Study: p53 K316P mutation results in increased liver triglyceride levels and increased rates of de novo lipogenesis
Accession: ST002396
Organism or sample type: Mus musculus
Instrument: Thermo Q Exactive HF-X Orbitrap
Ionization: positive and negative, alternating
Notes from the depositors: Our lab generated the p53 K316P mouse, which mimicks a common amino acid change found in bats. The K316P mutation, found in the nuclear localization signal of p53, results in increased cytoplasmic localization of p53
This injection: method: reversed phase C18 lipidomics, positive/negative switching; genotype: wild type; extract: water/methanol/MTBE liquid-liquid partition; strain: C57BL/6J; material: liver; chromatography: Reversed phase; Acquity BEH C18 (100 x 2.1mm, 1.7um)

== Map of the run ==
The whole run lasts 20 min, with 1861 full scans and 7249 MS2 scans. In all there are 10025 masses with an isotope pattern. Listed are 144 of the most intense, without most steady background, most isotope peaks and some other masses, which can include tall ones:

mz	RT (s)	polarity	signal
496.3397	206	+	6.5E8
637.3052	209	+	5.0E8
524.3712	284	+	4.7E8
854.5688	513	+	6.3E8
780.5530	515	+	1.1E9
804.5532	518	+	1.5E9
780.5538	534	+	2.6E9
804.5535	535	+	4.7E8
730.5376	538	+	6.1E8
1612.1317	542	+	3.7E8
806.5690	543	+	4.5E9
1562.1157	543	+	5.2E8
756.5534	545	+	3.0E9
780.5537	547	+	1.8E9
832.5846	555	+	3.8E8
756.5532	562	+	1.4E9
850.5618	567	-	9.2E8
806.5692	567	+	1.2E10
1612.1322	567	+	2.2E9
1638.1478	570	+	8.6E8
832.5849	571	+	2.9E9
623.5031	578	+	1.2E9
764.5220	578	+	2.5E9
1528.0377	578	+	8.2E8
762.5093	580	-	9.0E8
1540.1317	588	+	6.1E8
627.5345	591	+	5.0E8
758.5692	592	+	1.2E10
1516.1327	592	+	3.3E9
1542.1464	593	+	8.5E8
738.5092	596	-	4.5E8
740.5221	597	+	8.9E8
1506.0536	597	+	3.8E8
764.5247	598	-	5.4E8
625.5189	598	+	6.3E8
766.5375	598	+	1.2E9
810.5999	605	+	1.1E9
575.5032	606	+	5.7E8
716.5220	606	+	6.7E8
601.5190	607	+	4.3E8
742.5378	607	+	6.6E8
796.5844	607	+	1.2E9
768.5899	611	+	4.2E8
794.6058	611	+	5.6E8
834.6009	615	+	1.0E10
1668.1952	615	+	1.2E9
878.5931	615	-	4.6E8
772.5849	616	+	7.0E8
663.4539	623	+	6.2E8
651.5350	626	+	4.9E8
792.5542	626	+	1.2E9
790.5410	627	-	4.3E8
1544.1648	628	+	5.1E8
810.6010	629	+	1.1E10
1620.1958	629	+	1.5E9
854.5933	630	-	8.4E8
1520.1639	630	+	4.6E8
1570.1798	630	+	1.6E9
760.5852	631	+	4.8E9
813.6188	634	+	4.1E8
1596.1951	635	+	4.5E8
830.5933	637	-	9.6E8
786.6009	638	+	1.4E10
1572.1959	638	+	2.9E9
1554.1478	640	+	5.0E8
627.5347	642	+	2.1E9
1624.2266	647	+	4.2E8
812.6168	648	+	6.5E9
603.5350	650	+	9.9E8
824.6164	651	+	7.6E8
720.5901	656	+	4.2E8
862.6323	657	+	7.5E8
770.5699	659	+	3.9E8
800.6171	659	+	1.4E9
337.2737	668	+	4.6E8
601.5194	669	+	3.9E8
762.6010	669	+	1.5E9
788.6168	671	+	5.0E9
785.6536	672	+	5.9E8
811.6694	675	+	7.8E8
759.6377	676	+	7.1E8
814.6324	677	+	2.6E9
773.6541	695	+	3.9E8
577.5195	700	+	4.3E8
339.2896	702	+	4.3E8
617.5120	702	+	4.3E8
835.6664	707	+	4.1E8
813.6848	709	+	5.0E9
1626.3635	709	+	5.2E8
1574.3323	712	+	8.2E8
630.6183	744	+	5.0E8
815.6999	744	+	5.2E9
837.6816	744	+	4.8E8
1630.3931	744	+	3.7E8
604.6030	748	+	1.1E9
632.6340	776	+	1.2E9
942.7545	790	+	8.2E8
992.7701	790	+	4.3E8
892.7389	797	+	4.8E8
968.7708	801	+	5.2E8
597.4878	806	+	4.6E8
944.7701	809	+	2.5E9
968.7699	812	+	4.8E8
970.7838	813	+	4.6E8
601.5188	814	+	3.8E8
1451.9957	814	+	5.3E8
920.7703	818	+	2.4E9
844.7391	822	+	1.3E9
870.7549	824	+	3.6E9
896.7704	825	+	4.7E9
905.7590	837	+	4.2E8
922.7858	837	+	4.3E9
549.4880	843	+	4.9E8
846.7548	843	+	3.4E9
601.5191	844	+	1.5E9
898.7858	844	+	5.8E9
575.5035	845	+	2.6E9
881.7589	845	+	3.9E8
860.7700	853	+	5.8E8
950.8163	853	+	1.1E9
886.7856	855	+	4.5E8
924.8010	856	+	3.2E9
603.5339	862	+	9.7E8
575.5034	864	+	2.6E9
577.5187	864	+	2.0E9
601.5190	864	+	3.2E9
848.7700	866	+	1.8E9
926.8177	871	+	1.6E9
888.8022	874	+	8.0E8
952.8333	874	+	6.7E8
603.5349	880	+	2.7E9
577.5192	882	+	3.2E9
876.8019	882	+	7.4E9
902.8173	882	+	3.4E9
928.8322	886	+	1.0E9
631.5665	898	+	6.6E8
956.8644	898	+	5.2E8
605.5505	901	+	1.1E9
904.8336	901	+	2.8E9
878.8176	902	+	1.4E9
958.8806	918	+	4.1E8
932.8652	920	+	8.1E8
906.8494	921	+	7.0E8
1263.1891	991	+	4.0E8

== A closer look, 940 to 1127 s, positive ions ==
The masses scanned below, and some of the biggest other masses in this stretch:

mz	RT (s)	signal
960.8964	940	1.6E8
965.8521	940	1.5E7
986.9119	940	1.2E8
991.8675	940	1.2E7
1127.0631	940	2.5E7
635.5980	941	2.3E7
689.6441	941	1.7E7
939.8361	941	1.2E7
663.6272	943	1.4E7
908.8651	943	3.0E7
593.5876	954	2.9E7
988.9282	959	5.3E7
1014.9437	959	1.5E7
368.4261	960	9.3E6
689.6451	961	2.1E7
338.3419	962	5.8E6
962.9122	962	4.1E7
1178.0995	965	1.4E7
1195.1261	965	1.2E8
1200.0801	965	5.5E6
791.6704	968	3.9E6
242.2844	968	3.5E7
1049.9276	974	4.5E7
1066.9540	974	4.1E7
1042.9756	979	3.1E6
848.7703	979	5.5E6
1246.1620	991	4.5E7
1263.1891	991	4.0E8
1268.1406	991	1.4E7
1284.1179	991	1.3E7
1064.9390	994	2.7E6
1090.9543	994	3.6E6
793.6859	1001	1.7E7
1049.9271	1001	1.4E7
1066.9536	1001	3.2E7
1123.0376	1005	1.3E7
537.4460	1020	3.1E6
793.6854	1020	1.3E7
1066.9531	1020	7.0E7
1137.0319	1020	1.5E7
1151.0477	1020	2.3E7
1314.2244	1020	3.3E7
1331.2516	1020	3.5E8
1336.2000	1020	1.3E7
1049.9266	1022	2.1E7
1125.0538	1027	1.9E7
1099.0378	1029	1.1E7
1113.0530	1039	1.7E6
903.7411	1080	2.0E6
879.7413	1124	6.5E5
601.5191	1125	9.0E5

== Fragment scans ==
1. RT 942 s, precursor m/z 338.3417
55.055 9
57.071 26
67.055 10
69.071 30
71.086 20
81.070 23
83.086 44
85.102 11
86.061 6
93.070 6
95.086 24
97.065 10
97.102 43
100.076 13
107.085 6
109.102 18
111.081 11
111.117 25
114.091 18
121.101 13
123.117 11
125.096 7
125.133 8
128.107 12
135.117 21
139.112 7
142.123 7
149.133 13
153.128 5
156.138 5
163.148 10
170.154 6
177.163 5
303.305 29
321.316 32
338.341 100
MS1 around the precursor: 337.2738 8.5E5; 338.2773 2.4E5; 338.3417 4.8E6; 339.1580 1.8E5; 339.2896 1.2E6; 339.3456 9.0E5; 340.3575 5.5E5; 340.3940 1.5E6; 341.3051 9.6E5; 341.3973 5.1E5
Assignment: C22H44NO+; most likely C22H43NO as [M+H]+. No structure assigned. Estimated probability 0.95. Class: Fatty Acyls.
Peak formulas, by exact mass: 338.341 C22H44NO+ (precursor); 321.316 C22H41O+ (loss of NH3); 303.305 C22H39+ (loss of H2O + NH3); 170.154 C10H20NO+; 163.148 C12H19+; 156.138 C9H18NO+; 153.128 C10H17O+; 149.133 C11H17+; 142.123 C8H16NO+; 139.112 C9H15O+; 135.117 C10H15+; 128.107 C7H14NO+; 125.133 C9H17+; 125.096 C8H13O+; 123.117 C9H15+; 121.101 C9H13+; 114.091 C6H12NO+; 111.117 C8H15+; 111.081 C7H11O+; 109.102 C8H13+; 107.085 C8H11+; 100.076 C5H10NO+; 97.102 C7H13+; 97.065 C6H9O+; 95.086 C7H11+; 93.070 C7H9+; 86.061 C4H8NO+; 85.102 C6H13+; 83.086 C6H11+; 81.070 C6H9+; 71.086 C5H11+; 69.071 C5H9+; 67.055 C5H7+; 57.071 C4H9+; 55.055 C4H7+

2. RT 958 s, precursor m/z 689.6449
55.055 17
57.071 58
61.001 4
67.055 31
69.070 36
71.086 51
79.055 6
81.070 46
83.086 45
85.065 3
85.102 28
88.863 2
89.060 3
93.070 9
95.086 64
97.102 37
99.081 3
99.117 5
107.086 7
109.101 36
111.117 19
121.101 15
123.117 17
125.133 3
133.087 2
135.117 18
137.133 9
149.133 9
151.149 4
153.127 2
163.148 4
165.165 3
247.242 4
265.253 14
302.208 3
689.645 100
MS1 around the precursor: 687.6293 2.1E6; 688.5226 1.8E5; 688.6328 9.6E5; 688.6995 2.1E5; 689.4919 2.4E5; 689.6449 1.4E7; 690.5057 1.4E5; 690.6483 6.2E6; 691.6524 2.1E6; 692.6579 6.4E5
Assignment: Tentative composition C45H85O4+. Estimated probability 0.86.
Peak formulas, by exact mass: 689.645 C45H85O4+ (precursor); 265.253 C18H33O+; 247.242 C18H31+; 165.165 C12H21+; 163.148 C12H19+; 151.149 C11H19+; 149.133 C11H17+; 137.133 C10H17+; 135.117 C10H15+; 125.133 C9H17+; 123.117 C9H15+; 121.101 C9H13+; 111.117 C8H15+; 109.101 C8H13+; 107.086 C8H11+; 99.117 C7H15+; 99.081 C6H11O+; 97.102 C7H13+; 95.086 C7H11+; 93.070 C7H9+; 85.102 C6H13+; 85.065 C5H9O+; 83.086 C6H11+; 81.070 C6H9+; 79.055 C6H7+; 71.086 C5H11+; 69.070 C5H9+; 67.055 C5H7+; 57.071 C4H9+; 55.055 C4H7+

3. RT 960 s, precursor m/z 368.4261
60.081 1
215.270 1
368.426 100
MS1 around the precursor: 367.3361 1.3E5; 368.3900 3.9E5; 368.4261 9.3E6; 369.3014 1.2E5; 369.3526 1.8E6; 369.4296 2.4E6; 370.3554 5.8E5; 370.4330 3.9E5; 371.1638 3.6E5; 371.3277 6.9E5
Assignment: C25H54N+; most likely C25H54N as [M]+. No structure assigned. This scan alone may not settle the call. Estimated probability 0.74.
Ranked candidates for C25H54N [M]+: docosyl(trimethyl)azanium, CCCCCCCCCCCCCCCCCCCCCC[N+](C)(C)C: 0.33; other: 0.67
Peak formulas, by exact mass: 368.426 C25H54N+ (precursor); 60.081 C3H10N+

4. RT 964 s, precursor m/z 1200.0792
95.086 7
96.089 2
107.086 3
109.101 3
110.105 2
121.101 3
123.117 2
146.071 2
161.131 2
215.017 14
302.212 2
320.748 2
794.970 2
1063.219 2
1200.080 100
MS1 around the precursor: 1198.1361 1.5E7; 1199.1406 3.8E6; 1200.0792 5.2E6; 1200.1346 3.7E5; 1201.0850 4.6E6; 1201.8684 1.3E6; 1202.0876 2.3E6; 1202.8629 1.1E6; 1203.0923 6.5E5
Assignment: Small ions: 123.117 C9H15+, 121.101 C9H13+, 109.101 C8H13+, 107.086 C8H11+, 95.086 C7H11+. No formula scored well. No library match.

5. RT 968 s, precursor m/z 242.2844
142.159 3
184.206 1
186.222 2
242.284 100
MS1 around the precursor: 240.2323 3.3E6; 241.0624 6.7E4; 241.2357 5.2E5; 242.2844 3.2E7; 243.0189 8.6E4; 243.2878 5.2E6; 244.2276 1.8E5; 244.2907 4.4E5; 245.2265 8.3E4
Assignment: [M]+ of C16H36N; probably Tetrabutylammonium, CCCC[N+](CCCC)(CCCC)CCCC or a near isomer. Estimated probability 0.88. Class: Organonitrogen compounds.
Ranked candidates for C16H36N [M]+: Tetrabutylammonium, CCCC[N+](CCCC)(CCCC)CCCC: 0.48; other: 0.52
Peak formulas, by exact mass: 242.284 C16H36N+ (precursor); 186.222 C12H28N+ (loss of C4H8); 184.206 C12H26N+ (loss of C4H10); 142.159 C9H20N+

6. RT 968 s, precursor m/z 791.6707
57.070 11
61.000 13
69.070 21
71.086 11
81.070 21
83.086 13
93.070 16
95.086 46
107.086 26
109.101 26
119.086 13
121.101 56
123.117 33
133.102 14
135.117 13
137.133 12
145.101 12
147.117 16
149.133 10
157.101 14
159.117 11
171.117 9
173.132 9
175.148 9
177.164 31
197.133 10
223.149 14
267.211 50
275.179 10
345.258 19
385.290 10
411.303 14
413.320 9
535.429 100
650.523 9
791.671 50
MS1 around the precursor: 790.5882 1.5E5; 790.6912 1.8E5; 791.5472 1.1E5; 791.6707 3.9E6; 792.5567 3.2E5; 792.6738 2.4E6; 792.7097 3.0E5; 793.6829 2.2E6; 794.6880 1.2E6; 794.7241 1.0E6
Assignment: Small ions: 171.117 C13H15+, 157.101 C12H13+, 149.133 C11H17+, 147.117 C11H15+, 137.133 C10H17+, 135.117 C10H15+, 133.102 C10H13+, 123.117 C9H15+, 121.101 C9H13+, 119.086 C9H11+, 109.101 C8H13+, 107.086 C8H11+, 95.086 C7H11+, 93.070 C7H9+, 83.086 C6H11+, 81.070 C6H9+, 71.086 C5H11+, 69.070 C5H9+, 57.070 C4H9+. No formula scored well. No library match.

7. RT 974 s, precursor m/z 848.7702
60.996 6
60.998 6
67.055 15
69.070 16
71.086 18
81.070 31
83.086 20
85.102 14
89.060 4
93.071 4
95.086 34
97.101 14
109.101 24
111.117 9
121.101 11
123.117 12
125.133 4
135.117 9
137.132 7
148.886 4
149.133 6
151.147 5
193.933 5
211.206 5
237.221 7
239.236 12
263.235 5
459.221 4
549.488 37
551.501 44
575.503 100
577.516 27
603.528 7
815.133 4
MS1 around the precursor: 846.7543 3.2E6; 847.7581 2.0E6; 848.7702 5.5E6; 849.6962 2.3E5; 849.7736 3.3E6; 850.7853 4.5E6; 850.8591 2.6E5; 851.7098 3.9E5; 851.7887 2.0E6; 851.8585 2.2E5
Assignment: C53H102NO6+; most likely C53H98O6 as [M+NH4]+. No structure assigned. Estimated probability 0.95. Class: Glycerolipids.
Peak formulas, by exact mass: 575.503 C37H67O4+; 549.488 C35H65O4+; 237.221 C16H29O+; 211.206 C14H27O+; 149.133 C11H17+; 137.132 C10H17+; 135.117 C10H15+; 125.133 C9H17+; 123.117 C9H15+; 121.101 C9H13+; 111.117 C8H15+; 109.101 C8H13+; 97.101 C7H13+; 95.086 C7H11+; 93.071 C7H9+; 85.102 C6H13+; 83.086 C6H11+; 81.070 C6H9+; 71.086 C5H11+; 69.070 C5H9+; 67.055 C5H7+

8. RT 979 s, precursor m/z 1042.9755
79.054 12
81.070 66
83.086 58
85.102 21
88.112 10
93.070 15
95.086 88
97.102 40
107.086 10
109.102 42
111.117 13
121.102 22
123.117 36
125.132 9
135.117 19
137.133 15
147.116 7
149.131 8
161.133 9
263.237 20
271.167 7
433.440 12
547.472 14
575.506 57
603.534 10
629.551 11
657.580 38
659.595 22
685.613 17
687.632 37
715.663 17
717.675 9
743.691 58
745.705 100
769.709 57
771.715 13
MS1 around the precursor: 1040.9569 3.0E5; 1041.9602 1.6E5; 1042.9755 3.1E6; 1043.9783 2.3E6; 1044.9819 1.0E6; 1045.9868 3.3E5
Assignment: The ion is C67H128NO6+. Estimated probability 0.99.
Peak formulas, by exact mass: 769.709 C51H93O4+; 743.691 C49H91O4+; 717.675 C47H89O4+; 715.663 C47H87O4+; 687.632 C45H83O4+; 685.613 C45H81O4+; 629.551 C41H73O4+; 603.534 C39H71O4+; 575.506 C37H67O4+; 263.237 C18H31O+; 161.133 C12H17+; 147.116 C11H15+; 137.133 C10H17+; 135.117 C10H15+; 125.132 C9H17+; 123.117 C9H15+; 121.102 C9H13+; 111.117 C8H15+; 109.102 C8H13+; 107.086 C8H11+; 97.102 C7H13+; 95.086 C7H11+; 93.070 C7H9+; 85.102 C6H13+; 83.086 C6H11+; 81.070 C6H9+; 79.054 C6H7+

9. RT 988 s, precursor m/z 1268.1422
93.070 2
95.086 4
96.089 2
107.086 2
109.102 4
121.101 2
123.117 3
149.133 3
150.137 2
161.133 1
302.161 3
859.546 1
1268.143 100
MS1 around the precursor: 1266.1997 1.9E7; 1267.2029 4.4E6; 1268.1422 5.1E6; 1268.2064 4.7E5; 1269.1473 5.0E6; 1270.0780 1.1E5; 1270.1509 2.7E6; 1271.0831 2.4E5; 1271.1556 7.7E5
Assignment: C90H148NaO+; most likely C90H148O as [M+Na]+. No structure assigned. This ion alone may not settle the call. Estimated probability 0.75.
Peak formulas, by exact mass: 1268.143 C90H148NaO+ (precursor); 161.133 C12H17+; 149.133 C11H17+; 123.117 C9H15+; 121.101 C9H13+; 109.102 C8H13+; 107.086 C8H11+; 95.086 C7H11+; 93.070 C7H9+

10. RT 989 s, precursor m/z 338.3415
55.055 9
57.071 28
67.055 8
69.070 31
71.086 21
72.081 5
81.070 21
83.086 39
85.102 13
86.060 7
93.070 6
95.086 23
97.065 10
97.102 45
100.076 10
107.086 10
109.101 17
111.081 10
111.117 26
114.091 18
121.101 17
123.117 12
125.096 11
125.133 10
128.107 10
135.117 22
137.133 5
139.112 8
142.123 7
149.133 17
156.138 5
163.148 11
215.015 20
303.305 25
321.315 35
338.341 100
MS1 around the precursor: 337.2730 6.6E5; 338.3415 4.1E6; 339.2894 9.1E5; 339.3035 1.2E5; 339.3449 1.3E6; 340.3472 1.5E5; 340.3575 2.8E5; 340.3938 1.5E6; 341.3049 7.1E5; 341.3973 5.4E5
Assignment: C22H44NO+; most likely C22H43NO as [M+H]+. No structure assigned. Estimated probability 0.95. Class: Fatty Acyls.
Peak formulas, by exact mass: 338.341 C22H44NO+ (precursor); 303.305 C22H39+ (loss of H2O + NH3); 149.133 C11H17+; 142.123 C8H16NO+; 139.112 C9H15O+; 137.133 C10H17+; 135.117 C10H15+; 128.107 C7H14NO+; 125.133 C9H17+; 125.096 C8H13O+; 123.117 C9H15+; 121.101 C9H13+; 114.091 C6H12NO+; 111.117 C8H15+; 111.081 C7H11O+; 109.101 C8H13+; 107.086 C8H11+; 100.076 C5H10NO+; 97.102 C7H13+; 97.065 C6H9O+; 95.086 C7H11+; 93.070 C7H9+; 86.060 C4H8NO+; 85.102 C6H13+; 83.086 C6H11+; 81.070 C6H9+; 72.081 C4H10N+; 71.086 C5H11+; 69.070 C5H9+; 67.055 C5H7+; 57.071 C4H9+; 55.055 C4H7+

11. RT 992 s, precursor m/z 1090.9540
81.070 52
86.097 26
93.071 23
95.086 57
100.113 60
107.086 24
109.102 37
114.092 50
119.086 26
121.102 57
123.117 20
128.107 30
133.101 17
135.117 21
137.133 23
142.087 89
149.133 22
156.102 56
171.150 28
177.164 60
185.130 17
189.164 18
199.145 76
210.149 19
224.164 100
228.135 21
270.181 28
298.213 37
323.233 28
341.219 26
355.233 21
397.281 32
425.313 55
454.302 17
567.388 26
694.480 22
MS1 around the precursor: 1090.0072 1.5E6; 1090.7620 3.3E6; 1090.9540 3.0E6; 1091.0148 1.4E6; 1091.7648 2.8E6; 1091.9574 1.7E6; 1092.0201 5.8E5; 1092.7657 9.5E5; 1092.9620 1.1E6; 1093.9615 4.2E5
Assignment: Small ions: 171.150 C9H19N2O+, 149.133 C11H17+, 142.087 C7H12NO2+, 137.133 C10H17+, 135.117 C10H15+, 133.101 C10H13+, 128.107 C7H14NO+, 123.117 C9H15+, 121.102 C9H13+, 119.086 C9H11+, 114.092 C6H12NO+, 109.102 C8H13+, 107.086 C8H11+, 100.113 C6H14N+, 95.086 C7H11+, 93.071 C7H9+, 86.097 C5H12N+, 81.070 C6H9+. Commonly read as 86.097 (leucine or isoleucine immonium), though other structures fit. No formula scored well. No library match. The spectrum may be mixed.

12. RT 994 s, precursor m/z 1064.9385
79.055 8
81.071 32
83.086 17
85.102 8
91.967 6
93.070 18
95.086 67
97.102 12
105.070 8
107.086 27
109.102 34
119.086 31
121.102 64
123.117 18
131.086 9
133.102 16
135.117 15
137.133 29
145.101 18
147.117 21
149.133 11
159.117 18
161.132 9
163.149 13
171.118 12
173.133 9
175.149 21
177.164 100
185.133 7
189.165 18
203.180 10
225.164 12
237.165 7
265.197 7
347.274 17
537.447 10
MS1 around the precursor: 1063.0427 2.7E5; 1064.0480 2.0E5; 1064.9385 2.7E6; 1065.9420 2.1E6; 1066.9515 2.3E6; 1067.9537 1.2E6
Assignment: Small ions: 173.133 C13H17+, 171.118 C13H15+, 163.149 C12H19+, 161.132 C12H17+, 159.117 C12H15+, 149.133 C11H17+, 147.117 C11H15+, 137.133 C10H17+, 135.117 C10H15+, 133.102 C10H13+, 131.086 C10H11+, 123.117 C9H15+, 121.102 C9H13+, 119.086 C9H11+, 109.102 C8H13+, 107.086 C8H11+, 105.070 C8H9+, 97.102 C7H13+, 95.086 C7H11+, 93.070 C7H9+, 85.102 C6H13+, 83.086 C6H11+, 81.071 C6H9+, 79.055 C6H7+. No formula scored well. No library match.

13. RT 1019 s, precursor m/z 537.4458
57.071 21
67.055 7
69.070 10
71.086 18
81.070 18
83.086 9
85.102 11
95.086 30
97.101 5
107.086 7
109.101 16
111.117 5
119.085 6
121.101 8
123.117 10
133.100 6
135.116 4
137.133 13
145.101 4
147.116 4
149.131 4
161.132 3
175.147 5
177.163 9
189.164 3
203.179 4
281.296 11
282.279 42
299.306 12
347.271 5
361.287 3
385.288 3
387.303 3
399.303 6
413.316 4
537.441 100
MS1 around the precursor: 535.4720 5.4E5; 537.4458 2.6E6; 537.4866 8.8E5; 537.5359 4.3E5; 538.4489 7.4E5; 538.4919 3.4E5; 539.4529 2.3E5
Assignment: Small ions: 145.101 C11H13+, 137.133 C10H17+, 123.117 C9H15+, 121.101 C9H13+, 111.117 C8H15+, 109.101 C8H13+, 107.086 C8H11+, 97.101 C7H13+, 95.086 C7H11+, 85.102 C6H13+, 83.086 C6H11+, 81.070 C6H9+, 71.086 C5H11+, 69.070 C5H9+, 67.055 C5H7+, 57.071 C4H9+. No formula scored well. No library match.

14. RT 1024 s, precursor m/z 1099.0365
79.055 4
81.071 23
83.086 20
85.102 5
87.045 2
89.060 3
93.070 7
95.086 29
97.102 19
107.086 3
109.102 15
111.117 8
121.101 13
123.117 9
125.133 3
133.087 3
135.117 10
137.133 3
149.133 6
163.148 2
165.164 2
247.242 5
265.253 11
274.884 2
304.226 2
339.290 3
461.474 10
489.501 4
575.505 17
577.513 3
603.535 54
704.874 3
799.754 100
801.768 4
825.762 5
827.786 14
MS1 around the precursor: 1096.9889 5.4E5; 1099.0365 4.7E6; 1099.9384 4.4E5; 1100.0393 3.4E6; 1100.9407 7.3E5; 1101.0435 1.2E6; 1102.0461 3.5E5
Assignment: Tentative composition C71H136NO6+.
Peak formulas, by exact mass: 827.786 C55H103O4+; 799.754 C53H99O4+; 461.474 C32H61O+; 265.253 C18H33O+; 247.242 C18H31+; 149.133 C11H17+; 135.117 C10H15+; 123.117 C9H15+; 121.101 C9H13+; 111.117 C8H15+; 109.102 C8H13+; 97.102 C7H13+; 95.086 C7H11+; 93.070 C7H9+; 85.102 C6H13+; 83.086 C6H11+; 81.071 C6H9+; 79.055 C6H7+

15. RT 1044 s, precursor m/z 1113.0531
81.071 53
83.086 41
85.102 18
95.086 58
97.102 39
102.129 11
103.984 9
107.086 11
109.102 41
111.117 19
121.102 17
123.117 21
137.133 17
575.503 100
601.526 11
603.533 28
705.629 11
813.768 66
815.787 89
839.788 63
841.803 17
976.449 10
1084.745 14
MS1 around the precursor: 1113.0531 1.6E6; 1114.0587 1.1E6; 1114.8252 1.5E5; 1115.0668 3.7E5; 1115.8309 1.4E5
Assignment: The ion is C72H138NO6+. Estimated probability 0.96. Class: Glycerolipids.
Peak formulas, by exact mass: 841.803 C56H105O4+; 839.788 C56H103O4+; 815.787 C54H103O4+; 705.629 C44H83NO5+•; 137.133 C10H17+; 123.117 C9H15+; 121.102 C9H13+; 111.117 C8H15+; 109.102 C8H13+; 107.086 C8H11+; 97.102 C7H13+; 95.086 C7H11+; 85.102 C6H13+; 83.086 C6H11+; 81.071 C6H9+

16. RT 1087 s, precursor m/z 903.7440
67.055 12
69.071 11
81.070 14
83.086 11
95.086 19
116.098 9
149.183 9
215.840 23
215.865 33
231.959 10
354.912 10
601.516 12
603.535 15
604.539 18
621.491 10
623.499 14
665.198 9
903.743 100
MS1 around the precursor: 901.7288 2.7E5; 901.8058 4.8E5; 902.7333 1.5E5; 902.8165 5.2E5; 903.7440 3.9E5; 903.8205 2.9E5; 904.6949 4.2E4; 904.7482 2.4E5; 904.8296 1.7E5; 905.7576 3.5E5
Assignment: Tentative composition C57H100NaO6+. This scan alone may not settle the call.

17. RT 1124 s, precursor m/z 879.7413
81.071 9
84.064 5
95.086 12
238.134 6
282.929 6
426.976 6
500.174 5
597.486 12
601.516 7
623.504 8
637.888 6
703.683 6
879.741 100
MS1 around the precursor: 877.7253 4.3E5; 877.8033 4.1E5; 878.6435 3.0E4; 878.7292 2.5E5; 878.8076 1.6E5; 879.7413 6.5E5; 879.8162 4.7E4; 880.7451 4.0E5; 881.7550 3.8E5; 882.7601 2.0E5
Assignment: C55H100NaO6+; most likely C55H100O6 as [M+Na]+. No structure assigned. This scan alone may not settle the call. Estimated probability 0.90.
Peak formulas, by exact mass: 879.741 C55H100NaO6+ (precursor); 623.504 C39H68NaO4+; 597.486 C37H66NaO4+; 238.134 C15H19NaO+•; 95.086 C7H11+; 81.071 C6H9+

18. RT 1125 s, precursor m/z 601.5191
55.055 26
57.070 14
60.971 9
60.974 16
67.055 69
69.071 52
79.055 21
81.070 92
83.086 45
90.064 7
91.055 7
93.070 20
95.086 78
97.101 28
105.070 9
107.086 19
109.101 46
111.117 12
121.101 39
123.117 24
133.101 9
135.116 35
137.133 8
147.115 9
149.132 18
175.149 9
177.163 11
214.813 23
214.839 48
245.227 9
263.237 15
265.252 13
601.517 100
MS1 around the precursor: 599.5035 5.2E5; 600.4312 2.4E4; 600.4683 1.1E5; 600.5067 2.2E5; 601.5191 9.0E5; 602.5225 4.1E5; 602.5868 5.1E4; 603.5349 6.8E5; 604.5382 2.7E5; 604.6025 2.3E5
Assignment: Ranked ion formulas (unconfirmed): C39H69O4+, score 0.83. The first would be C39H68O4 as [M+H]+. Under C39H69O4+: assigned ions: 263.237 C18H31O+, 245.227 C18H29+, 175.149 C13H19+, 149.132 C11H17+, 137.133 C10H17+, 135.116 C10H15+, 133.101 C10H13+, 123.117 C9H15+, 121.101 C9H13+, 111.117 C8H15+, 109.101 C8H13+, 107.086 C8H11+, 105.070 C8H9+, 97.101 C7H13+, 95.086 C7H11+, 93.070 C7H9+, 91.055 C7H7+, 83.086 C6H11+, 81.070 C6H9+, 79.055 C6H7+, 69.071 C5H9+, 67.055 C5H7+, 57.070 C4H9+, 55.055 C4H7+. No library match.

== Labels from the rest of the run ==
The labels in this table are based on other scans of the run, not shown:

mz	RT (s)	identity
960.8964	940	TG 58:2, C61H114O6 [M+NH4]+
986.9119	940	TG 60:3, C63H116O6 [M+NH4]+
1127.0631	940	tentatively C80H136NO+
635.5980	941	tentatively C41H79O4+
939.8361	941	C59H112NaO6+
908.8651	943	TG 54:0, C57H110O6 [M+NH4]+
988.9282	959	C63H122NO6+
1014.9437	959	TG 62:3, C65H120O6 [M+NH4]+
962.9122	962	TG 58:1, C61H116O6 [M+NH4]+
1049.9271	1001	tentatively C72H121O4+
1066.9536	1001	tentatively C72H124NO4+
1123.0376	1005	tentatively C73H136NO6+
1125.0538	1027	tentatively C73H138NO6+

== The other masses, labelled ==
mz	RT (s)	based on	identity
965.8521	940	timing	probably [M+Na]+ of the molecule that gives 960.8964 (TG 58:2)
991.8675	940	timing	probably [M+Na]+ of the molecule that gives 986.9119 (TG 60:3)
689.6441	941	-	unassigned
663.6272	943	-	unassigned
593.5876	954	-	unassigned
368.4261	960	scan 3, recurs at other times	probably C25H54N [M]+ (perhaps background, or a peak's tail)
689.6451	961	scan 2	tentatively C45H85O4+
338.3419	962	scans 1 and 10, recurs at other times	probably C22H43NO [M+H]+ (perhaps background, or a peak's tail)
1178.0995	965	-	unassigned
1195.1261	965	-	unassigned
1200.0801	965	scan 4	unassigned
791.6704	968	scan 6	unassigned
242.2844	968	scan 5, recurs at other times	likely Tetrabutylammonium or an isomer, C16H36N [M]+, usually a lab contaminant (perhaps background, or a peak's tail)
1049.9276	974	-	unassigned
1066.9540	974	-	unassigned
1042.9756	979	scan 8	C67H128NO6+
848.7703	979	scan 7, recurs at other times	probably C53H98O6 [M+NH4]+ (perhaps background, or a peak's tail)
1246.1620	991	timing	probably [M+H]+ of the molecule that gives 1268.1406 (C90H148O)
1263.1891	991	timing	probably [M+NH4]+ of the molecule that gives 1268.1406 (C90H148O)
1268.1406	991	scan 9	probably C90H148O [M+Na]+
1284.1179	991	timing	probably [M+K]+ of the molecule that gives 1268.1406 (C90H148O)
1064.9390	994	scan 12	unassigned
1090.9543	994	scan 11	unassigned
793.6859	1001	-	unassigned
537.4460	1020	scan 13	unassigned
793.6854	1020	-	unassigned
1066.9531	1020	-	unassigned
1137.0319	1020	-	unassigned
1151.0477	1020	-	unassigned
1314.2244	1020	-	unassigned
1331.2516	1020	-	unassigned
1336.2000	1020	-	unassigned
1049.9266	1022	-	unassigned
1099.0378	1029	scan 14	tentatively C71H136NO6+
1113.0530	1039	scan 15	C72H138NO6+
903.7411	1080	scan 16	tentatively C57H100NaO6+
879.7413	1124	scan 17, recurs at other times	probably C55H100O6 [M+Na]+ (perhaps background, or a peak's tail)
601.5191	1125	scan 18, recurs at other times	unassigned (perhaps background, or a peak's tail)

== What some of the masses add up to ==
- At 940 s, 2 masses probably come from one molecule, TG 58:2 (C61H114O6): 960.8964 [M+NH4]+ and 965.8521 [M+Na]+.
- At 940 s, 2 masses probably come from one molecule, TG 60:3 (C63H116O6): 986.9119 [M+NH4]+ and 991.8675 [M+Na]+.
- At 991 s, 4 masses probably come from one molecule, C90H148O: 1268.1406 [M+Na]+, 1246.1620 [M+H]+, 1263.1891 [M+NH4]+ and 1284.1179 [M+K]+.